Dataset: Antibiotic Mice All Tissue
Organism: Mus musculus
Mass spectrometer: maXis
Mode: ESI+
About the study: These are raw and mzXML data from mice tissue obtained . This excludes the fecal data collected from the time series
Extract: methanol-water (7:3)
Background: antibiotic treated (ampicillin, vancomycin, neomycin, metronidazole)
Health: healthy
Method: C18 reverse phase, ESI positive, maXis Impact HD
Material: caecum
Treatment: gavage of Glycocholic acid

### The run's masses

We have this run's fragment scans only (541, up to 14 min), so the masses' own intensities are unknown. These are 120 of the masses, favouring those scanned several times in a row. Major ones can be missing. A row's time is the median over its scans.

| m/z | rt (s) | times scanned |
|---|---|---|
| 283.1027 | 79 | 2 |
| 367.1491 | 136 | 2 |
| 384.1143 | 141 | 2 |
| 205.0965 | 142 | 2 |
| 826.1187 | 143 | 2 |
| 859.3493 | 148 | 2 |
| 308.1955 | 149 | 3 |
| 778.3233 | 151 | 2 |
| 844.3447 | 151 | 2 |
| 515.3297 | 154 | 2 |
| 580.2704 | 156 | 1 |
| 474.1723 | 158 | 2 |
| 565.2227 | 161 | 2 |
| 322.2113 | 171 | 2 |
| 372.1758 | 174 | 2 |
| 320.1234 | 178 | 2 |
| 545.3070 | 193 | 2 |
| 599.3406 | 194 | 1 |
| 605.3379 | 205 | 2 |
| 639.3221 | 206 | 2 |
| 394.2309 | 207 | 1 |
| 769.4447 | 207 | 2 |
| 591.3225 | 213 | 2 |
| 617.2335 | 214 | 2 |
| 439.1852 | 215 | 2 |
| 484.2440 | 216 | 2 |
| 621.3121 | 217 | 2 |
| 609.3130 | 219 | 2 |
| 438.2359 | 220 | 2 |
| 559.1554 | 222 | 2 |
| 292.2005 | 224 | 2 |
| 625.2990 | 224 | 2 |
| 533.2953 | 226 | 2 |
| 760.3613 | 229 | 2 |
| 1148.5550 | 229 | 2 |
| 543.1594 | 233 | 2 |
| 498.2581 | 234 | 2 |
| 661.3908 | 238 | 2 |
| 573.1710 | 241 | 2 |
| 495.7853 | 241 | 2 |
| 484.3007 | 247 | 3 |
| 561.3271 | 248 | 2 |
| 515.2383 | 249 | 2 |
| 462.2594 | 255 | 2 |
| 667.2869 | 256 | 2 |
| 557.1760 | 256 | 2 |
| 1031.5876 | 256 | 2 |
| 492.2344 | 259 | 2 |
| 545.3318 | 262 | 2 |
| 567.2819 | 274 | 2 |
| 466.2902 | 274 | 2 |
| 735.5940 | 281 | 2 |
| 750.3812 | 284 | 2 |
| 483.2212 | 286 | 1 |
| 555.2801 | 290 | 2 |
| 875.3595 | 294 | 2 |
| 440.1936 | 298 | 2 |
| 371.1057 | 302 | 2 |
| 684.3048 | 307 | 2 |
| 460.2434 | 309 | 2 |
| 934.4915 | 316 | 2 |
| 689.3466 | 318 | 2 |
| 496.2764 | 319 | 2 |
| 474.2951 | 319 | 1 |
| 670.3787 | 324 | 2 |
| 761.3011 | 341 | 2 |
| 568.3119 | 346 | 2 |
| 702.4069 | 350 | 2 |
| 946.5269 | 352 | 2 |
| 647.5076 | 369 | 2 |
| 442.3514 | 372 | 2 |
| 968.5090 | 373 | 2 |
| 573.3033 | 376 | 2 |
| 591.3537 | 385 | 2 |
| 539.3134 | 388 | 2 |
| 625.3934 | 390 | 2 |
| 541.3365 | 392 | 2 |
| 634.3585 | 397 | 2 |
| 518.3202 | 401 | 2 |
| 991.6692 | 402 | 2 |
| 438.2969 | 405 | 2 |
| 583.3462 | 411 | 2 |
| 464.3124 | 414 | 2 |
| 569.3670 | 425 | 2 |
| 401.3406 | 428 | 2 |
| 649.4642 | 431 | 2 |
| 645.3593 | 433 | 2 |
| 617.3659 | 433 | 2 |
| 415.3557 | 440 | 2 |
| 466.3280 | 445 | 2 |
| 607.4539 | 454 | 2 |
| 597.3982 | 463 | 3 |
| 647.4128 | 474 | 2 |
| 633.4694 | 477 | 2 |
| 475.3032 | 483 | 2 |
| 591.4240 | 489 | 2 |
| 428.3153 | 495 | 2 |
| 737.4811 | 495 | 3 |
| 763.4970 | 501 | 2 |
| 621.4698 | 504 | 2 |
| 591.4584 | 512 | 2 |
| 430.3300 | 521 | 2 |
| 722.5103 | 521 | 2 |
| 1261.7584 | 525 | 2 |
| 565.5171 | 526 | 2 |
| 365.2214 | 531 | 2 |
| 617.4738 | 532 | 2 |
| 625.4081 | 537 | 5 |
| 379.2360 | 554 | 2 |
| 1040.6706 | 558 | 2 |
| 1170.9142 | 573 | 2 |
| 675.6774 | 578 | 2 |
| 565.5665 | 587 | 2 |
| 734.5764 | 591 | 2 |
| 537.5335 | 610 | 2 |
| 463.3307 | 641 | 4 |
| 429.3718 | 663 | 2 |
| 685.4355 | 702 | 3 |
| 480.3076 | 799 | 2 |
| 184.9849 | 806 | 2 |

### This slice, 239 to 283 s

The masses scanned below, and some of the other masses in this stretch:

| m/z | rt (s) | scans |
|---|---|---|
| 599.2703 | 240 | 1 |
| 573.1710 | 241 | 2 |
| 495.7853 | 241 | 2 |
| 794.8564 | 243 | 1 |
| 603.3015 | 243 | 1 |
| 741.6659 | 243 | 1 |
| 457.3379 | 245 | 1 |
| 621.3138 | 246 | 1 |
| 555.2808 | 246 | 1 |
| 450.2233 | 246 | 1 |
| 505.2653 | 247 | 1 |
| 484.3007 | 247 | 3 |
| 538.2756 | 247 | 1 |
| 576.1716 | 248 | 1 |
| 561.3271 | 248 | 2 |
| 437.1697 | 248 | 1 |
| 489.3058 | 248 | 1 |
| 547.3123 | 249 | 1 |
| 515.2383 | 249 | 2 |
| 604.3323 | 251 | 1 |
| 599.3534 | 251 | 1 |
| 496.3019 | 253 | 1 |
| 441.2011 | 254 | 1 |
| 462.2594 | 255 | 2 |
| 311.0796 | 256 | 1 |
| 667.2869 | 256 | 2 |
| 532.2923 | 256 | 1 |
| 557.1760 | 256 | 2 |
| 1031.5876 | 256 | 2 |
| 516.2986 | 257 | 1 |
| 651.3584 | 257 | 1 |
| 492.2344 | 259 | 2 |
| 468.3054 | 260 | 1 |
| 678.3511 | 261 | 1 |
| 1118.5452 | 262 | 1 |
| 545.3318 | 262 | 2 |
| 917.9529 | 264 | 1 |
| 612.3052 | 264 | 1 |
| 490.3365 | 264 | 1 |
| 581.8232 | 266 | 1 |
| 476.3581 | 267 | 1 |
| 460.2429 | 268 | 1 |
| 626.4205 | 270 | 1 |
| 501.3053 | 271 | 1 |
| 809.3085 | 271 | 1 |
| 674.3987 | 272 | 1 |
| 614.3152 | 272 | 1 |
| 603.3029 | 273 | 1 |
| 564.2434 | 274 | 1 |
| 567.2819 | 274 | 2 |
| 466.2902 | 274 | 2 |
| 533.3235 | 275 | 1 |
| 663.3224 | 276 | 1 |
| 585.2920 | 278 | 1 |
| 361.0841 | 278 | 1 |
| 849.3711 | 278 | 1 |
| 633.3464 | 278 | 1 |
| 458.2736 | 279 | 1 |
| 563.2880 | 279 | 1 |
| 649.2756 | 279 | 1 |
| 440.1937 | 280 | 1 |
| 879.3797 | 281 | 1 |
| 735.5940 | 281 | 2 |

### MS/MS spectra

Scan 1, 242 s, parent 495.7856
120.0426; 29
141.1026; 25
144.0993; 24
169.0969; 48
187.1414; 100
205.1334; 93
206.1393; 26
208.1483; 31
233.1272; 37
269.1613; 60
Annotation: Fragments with one fitting formula: 169.0969 C8H13N2O2+. Formula: undetermined. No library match.

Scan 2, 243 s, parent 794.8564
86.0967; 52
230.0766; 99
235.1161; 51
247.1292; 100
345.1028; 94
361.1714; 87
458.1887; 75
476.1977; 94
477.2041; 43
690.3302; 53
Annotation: Fragments with one fitting formula: 86.0967 C5H12N+. Often a marker: 86.0967 (leucine or isoleucine immonium); isomers are possible. Formula: undetermined. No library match.

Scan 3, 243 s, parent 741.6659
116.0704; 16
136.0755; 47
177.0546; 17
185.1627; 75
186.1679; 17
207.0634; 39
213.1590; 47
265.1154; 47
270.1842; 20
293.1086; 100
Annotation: Fragments with one fitting formula: 136.0755 C8H10NO+, 116.0704 C5H10NO2+. Often a marker: 136.0755 (tyrosine immonium); isomers are possible. Formula: undetermined. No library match.

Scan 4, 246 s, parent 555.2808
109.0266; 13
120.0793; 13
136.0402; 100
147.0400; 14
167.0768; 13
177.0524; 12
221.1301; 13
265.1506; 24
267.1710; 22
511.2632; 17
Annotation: Formula: undetermined. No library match.

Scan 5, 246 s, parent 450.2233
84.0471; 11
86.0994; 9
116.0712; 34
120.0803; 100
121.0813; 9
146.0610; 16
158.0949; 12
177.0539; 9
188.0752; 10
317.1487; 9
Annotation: Fragments with one fitting formula: 120.0803 C8H10N+. Often a marker: 120.0803 (phenylalanine immonium); isomers are possible. Formula: undetermined. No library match.

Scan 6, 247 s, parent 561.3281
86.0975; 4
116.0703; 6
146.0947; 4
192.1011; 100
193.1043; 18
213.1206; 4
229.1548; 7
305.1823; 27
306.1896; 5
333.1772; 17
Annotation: Ion formula probably C29H45N4O7+.
Annotated peaks: 116.0703 = C5H10NO2+; 192.1011 = C11H14NO2+; 229.1548 = C11H21N2O3+; 306.1896 = C14H28NO6+

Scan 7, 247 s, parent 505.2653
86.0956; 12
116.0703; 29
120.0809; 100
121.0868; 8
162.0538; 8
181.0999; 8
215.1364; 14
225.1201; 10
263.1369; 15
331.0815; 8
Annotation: Likely formula C25H36N4O7 ([M+H]+, ion C25H37N4O7+).
Annotated peaks: 86.0956 = C5H12N+; 116.0703 = C5H10NO2+; 120.0809 = C8H10N+; 162.0538 = C9H8NO2+; 181.0999 = C14H13+; 331.0815 = C17H15O7+ loss of C8H22N4

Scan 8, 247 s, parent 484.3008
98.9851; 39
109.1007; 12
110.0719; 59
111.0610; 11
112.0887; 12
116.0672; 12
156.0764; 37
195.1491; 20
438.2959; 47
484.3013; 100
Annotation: Neutral losses: CH2O2 to 438.2959. Fragments with one fitting formula: 156.0764 C6H10N3O2+, 109.1007 C8H13+. Formula: undetermined. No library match.

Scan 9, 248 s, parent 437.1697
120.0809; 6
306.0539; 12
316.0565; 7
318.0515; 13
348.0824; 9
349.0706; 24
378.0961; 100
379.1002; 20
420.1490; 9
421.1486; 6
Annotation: Neutral losses: C3H9N to 378.0961. Fragments with one fitting formula: 120.0809 C8H10N+. Tentative formulas, best first: C24H25N2O6+, score 0.44. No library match.

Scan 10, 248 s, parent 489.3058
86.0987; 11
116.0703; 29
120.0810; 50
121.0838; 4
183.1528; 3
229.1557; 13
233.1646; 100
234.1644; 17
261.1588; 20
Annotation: Ion formula C26H41N4O5+; adduct and structure open. Class: Polypeptides.
Annotated peaks: 116.0703 = C5H10NO2+; 120.0810 = C8H10N+; 229.1557 = C14H19N3+•; 233.1646 = C14H21N2O+; 261.1588 = C15H21N2O2+

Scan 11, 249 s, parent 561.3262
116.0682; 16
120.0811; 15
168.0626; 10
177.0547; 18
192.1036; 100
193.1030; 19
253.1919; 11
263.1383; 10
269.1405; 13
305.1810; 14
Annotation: Ion formula C29H45N4O7+; adduct and structure open. This scan alone may not settle the call.

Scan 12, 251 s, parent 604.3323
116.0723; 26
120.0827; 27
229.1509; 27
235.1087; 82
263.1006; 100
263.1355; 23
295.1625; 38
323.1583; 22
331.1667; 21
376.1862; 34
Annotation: Likely formula C30H45N5O8 ([M+H]+, ion C30H46N5O8+).
Annotated peaks: 235.1087 = C15H13N3+•; 263.1006 = C11H13N5O3+•; 323.1583 = C16H23N2O5+; 331.1667 = C21H21N3O+•; 376.1862 = C19H26N3O5+

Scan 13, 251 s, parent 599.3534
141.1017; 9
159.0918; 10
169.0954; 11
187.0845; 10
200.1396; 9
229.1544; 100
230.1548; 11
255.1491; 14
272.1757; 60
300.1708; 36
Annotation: Fragments with one fitting formula: 159.0918 C10H11N2+, 141.1017 C7H13N2O+. Formula: undetermined. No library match.

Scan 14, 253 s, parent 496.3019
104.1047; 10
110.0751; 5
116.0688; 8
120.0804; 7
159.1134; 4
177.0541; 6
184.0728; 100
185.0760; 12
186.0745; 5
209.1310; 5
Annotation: A weak lead: PC 15:0, C23H46NO8P, [M+H]+.
Annotated peaks: 120.0804 = C8H10N+; 177.0541 = C10H9O3+; 184.0728 = C5H15NO4P+; 209.1310 = C16H17+

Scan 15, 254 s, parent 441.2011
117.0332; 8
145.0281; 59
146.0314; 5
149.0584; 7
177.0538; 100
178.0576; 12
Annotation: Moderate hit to Diferuloyl putrescine, COc1cc(C=CC(=O)NCCCCNC(=O)C=Cc2ccc(O)c(OC)c2)ccc1O; C24H28N2O6 as [M+H]+. The formula is firmer than the structure. Belongs to Benzenoids / Phenols.
Annotated peaks: 117.0332 = C8H5O+; 145.0281 = C9H5O2+; 149.0584 = C9H9O2+; 177.0538 = C10H9O3+

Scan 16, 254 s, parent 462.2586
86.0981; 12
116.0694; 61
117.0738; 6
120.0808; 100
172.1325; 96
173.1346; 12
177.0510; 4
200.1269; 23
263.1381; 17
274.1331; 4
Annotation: Ion formula probably C24H36N3O6+.
Annotated peaks: 116.0694 = C5H10NO2+; 120.0808 = C8H10N+; 172.1325 = C9H18NO2+; 177.0510 = C5H9N2O5+; 200.1269 = C10H18NO3+; 263.1381 = C14H19N2O3+ loss of C10H17NO3

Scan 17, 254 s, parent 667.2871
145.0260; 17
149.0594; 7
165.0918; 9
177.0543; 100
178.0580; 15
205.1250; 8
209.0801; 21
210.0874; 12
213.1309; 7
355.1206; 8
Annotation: Ion formula probably C35H43N2O11+.
Annotated peaks: 149.0594 = C9H9O2+; 177.0543 = C10H9O3+; 209.0801 = C11H13O4+; 210.0874 = C11H14O4+•; 355.1206 = C26H15N2+

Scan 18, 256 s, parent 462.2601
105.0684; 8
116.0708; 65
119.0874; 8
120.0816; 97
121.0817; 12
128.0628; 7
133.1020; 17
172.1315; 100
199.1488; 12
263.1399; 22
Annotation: Ion formula probably C24H36N3O6+. This scan alone may not settle the call.

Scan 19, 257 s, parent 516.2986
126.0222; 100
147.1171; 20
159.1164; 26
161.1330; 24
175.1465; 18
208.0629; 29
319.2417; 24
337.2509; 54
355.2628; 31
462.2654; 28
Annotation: Likely formula C26H45NO7S ([M+H]+, ion C26H46NO7S+). Class: Steroids and steroid derivatives.
Annotated peaks: 126.0222 = C2H8NO3S+; 147.1171 = C11H15+; 159.1164 = C12H15+; 161.1330 = C12H17+; 208.0629 = C7H14NO4S+; 319.2417 = C24H31+; 337.2509 = C24H33O+; 355.2628 = C24H35O2+; 462.2654 = C26H40NO4S+ loss of 3 H2O

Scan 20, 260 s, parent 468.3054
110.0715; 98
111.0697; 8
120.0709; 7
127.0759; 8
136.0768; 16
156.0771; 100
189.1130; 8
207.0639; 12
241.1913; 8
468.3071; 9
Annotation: Ion formula probably C24H42N3O6+. Class: Carboxylic acids and derivatives.
Annotated peaks: 110.0715 = C5H8N3+; 127.0759 = C7H11O2+; 156.0771 = C6H10N3O2+; 207.0639 = C11H11O4+; 241.1913 = C13H25N2O2+; 468.3071 = C24H42N3O6+ (precursor)

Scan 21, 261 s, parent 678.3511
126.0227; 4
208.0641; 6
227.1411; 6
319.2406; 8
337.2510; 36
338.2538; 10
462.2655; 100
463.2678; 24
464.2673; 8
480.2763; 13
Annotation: Likely formula C32H55NO12S ([M+H]+, ion C32H56NO12S+).

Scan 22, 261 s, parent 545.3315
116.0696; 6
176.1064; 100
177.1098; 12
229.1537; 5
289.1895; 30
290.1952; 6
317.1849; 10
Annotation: Likely formula C29H44N4O6 ([M+H]+, ion C29H45N4O6+).
Annotated peaks: 116.0696 = C5H10NO2+; 176.1064 = C11H14NO+; 229.1537 = C11H21N2O3+; 289.1895 = C17H25N2O2+; 317.1849 = C18H25N2O3+

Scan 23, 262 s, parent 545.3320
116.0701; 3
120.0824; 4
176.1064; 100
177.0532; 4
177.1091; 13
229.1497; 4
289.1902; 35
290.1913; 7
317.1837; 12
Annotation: Likely formula C29H44N4O6 ([M+H]+, ion C29H45N4O6+).
Annotated peaks: 176.1064 = C11H14NO+; 289.1902 = C17H25N2O2+; 317.1837 = C18H25N2O3+

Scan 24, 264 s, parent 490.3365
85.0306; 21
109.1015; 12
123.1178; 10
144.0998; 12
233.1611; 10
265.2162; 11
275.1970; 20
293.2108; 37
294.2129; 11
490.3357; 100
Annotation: Fragments with one fitting formula: 109.1015 C8H13+. Formula: undetermined. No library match.

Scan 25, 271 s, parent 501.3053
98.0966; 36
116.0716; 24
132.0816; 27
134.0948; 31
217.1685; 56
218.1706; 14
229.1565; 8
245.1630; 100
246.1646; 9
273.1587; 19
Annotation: Fragments with one fitting formula: 98.0966 C6H12N+. Formula: undetermined. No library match.

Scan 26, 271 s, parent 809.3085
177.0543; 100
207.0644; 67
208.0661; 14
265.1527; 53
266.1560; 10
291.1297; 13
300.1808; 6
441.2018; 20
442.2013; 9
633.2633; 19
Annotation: Ion formula probably C41H49N2O15+.
Annotated peaks: 177.0543 = C10H9O3+; 207.0644 = C11H11O4+; 300.1808 = C15H26NO5+; 441.2018 = C24H29N2O6+; 442.2013 = C28H28NO4+; 633.2633 = C31H41N2O12+ loss of C10H8O3

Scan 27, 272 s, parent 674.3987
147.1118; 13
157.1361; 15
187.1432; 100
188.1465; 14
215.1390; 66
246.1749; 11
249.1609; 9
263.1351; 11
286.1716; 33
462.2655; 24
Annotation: Fragments with one fitting formula: 147.1118 C6H15N2O2+. Formula: undetermined. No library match.

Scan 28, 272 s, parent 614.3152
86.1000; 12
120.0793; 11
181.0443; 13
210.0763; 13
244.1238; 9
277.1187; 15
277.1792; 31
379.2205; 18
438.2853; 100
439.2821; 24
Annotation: Ion formula probably C30H48NO12+.
Annotated peaks: 210.0763 = C10H12NO4+; 277.1792 = C17H25O3+; 438.2853 = C24H40NO6+ loss of C6H8O6; 439.2821 = C28H39O4+

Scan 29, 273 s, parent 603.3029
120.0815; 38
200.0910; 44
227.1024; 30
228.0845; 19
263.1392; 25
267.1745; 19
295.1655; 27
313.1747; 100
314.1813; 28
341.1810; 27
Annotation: Formula: undetermined. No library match.

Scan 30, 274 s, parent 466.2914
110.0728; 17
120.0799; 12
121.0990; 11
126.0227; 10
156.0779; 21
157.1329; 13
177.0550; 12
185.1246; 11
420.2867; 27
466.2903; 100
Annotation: Neutral losses: CH2O2 to 420.2867. Fragments with one fitting formula: 157.1329 C8H17N2O+, 120.0799 C8H10N+. Often a marker: 120.0799 (phenylalanine immonium); isomers are possible. Formula: undetermined. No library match.

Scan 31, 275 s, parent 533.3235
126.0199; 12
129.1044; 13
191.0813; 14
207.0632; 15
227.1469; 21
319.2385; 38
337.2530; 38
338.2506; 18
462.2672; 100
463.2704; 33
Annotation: Tentatively Taurocholic acid, CC(CCC(=O)NCCS(=O)(=O)O)C1CCC2C3C(O)CC4CC(O)CCC4(C)C3CC(O)C12C or a related isomer (C26H45NO7S, [M+NH4]+). Class: Steroids and steroid derivatives.
Structure candidates for C26H45NO7S [M+NH4]+, most likely first: Taurocholic acid, CC(CCC(=O)NCCS(=O)(=O)O)C1CCC2C3C(O)CC4CC(O)CCC4(C)C3CC(O)C12C: 21%; taurohyocholic acid, CC(CCC(=O)NCCS(=O)(=O)O)C1CCC2C3C(O)C(O)C4CC(O)CCC4(C)C3CCC12C: 4%; CC(CCC(=O)NCCS(=O)(=O)O)C1CCC2C3CC(O)C4CC(O)CCC4(C)C3CC(O)C12C: 4%; CC(CCC(=O)NCCS(=O)(=O)O)C1CCC2C3(O)CCC4CC(O)CCC4(C)C3CC(O)C12C: 4%; none of these: 67%
Annotated peaks: 191.0813 = C10H11N2O2+; 319.2385 = C19H31N2O2+; 337.2530 = C24H33O+; 338.2506 = C20H36NOS+ loss of C6H13NO6; 462.2672 = C26H40NO4S+

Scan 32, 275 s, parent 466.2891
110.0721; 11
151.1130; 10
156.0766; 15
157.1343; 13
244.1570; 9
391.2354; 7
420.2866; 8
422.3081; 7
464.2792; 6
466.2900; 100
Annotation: Fragments with one fitting formula: 156.0766 C6H10N3O2+. Formula: undetermined. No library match.

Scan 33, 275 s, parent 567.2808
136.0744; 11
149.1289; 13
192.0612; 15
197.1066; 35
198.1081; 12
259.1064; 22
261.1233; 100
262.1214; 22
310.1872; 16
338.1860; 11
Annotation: Ion formula probably C30H39N4O7+. Another ion of the same compound would help confirm this.
Annotated peaks: 136.0744 = C8H10NO+; 149.1289 = C6H17N2O2+; 192.0612 = C5H10N3O5+; 197.1066 = C13H13N2+; 259.1064 = C14H15N2O3+; 261.1233 = C14H17N2O3+; 262.1214 = C18H16NO+; 310.1872 = C16H26N2O4+•; 338.1860 = C20H24N3O2+

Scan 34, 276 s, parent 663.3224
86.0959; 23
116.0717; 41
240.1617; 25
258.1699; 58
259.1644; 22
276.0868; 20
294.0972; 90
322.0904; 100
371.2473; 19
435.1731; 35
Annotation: Fragments with one fitting formula: 86.0959 C5H12N+. Often a marker: 86.0959 (leucine or isoleucine immonium); isomers are possible. Formula: undetermined. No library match.

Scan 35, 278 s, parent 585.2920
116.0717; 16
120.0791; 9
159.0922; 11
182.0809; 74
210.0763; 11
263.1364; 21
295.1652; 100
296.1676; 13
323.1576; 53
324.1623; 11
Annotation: Likely formula C30H40N4O8 ([M+H]+, ion C30H41N4O8+).
Annotated peaks: 159.0922 = C10H11N2+; 182.0809 = C9H12NO3+; 210.0763 = C10H12NO4+; 295.1652 = C15H23N2O4+

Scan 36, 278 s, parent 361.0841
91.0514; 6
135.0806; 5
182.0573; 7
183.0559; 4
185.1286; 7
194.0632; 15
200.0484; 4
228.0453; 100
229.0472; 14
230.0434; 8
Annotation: Likely formula C17H16N2O5S ([M+H]+, ion C17H17N2O5S+).
Annotated peaks: 135.0806 = C9H11O+; 194.0632 = C10H12NOS+ loss of C7H5NO4; 228.0453 = C10H12O4S+•; 230.0434 = C12H8NO4+ loss of C5H9NOS

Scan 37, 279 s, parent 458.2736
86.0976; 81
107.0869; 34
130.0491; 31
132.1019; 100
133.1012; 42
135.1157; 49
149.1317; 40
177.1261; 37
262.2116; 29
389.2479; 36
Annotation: Ion formula probably C23H40NO8+. The call may need more than this one scan.
Annotated peaks: 133.1012 = C10H13+; 135.1157 = C10H15+; 149.1317 = C11H17+; 177.1261 = C12H17O+

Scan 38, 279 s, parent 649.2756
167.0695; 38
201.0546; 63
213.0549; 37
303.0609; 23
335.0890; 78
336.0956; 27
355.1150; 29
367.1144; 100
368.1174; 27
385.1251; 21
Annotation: Likely formula C35H40N2O10 ([M+H]+, ion C35H41N2O10+).
Structure candidates for C35H40N2O10 [M+H]+, most likely first: COc1cc(C=CC(=O)NCCCCNC(=O)C=Cc2cc(OC)c3c(c2)C(CO)C(c2cc(OC)c(O)c(OC)c2)O3)ccc1O (in silico): 10%; none of these: 90%
Annotated peaks: 167.0695 = C9H11O3+; 201.0546 = C12H9O3+; 213.0549 = C13H9O3+; 303.0609 = C14H11N2O6+; 335.0890 = C20H15O5+; 336.0956 = C15H16N2O7+•

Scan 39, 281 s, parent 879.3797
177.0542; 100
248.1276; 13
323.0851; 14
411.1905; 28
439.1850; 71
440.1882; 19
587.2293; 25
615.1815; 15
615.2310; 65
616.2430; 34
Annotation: Ion formula probably C48H55N4O12+.
Annotated peaks: 177.0542 = C10H9O3+; 248.1276 = C14H18NO3+; 411.1905 = C23H27N2O5+; 439.1850 = C24H27N2O6+; 615.1815 = C32H29N3O10+•; 615.2310 = C34H35N2O9+; 616.2430 = C37H34N3O6+

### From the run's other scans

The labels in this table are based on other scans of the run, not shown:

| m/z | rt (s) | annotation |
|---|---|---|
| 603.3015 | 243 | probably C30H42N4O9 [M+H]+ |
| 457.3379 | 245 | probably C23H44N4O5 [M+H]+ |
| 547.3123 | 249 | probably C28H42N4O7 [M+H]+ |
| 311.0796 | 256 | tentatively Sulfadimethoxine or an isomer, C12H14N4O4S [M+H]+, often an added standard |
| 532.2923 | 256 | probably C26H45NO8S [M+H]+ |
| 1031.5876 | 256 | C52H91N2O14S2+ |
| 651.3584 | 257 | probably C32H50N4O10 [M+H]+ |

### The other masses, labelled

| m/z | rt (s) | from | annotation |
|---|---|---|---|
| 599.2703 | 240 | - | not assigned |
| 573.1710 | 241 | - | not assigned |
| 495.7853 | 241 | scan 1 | not assigned |
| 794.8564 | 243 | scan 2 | not assigned |
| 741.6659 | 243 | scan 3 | not assigned |
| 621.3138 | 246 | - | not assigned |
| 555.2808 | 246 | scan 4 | not assigned |
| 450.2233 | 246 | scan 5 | not assigned |
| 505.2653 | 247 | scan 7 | probably C25H36N4O7 [M+H]+ |
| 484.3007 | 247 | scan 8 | not assigned |
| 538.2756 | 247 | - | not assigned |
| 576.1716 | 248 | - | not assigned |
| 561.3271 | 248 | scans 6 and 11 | tentatively C29H45N4O7+ |
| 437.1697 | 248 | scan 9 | not assigned |
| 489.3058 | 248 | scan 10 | C26H41N4O5+ |
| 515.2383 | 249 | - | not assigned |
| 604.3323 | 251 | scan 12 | probably C30H45N5O8 [M+H]+ |
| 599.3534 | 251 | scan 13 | not assigned |
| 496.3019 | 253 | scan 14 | tentatively PC 15:0, C23H46NO8P [M+H]+ |
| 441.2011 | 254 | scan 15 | tentatively Diferuloyl putrescine or an isomer, C24H28N2O6 [M+H]+ |
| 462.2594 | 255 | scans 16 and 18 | tentatively C24H36N3O6+ |
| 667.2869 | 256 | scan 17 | tentatively C35H43N2O11+ |
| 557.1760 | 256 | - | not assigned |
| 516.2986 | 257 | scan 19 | probably C26H45NO7S [M+H]+ |
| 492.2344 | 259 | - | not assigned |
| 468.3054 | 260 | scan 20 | tentatively C24H42N3O6+ |
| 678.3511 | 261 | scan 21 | probably C32H55NO12S [M+H]+ |
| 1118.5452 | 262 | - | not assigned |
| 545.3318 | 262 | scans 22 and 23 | probably C29H44N4O6 [M+H]+ |
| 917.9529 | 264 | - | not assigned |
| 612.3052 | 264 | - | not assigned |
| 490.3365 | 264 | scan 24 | not assigned |
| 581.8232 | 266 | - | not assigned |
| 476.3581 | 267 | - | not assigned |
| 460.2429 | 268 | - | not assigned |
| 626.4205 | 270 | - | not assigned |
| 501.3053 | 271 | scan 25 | not assigned |
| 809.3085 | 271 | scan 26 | tentatively C41H49N2O15+ |
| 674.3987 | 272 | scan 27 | not assigned |
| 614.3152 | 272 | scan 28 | tentatively C30H48NO12+ |
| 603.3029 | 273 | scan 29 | not assigned |
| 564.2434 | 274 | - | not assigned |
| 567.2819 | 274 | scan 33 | tentatively C30H39N4O7+ |
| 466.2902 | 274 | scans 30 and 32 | not assigned |
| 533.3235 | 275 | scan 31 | tentatively Taurocholic acid or an isomer, C26H45NO7S [M+NH4]+ |
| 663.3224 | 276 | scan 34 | not assigned |
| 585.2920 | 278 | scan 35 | probably C30H40N4O8 [M+H]+ |
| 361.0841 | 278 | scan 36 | probably C17H16N2O5S [M+H]+ |
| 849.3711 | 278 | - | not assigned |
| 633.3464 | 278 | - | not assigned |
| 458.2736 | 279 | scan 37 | tentatively C23H40NO8+ |
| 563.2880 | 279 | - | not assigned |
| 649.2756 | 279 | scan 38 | probably C35H40N2O10 [M+H]+ |
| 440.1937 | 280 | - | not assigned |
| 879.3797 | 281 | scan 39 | tentatively C48H55N4O12+ |
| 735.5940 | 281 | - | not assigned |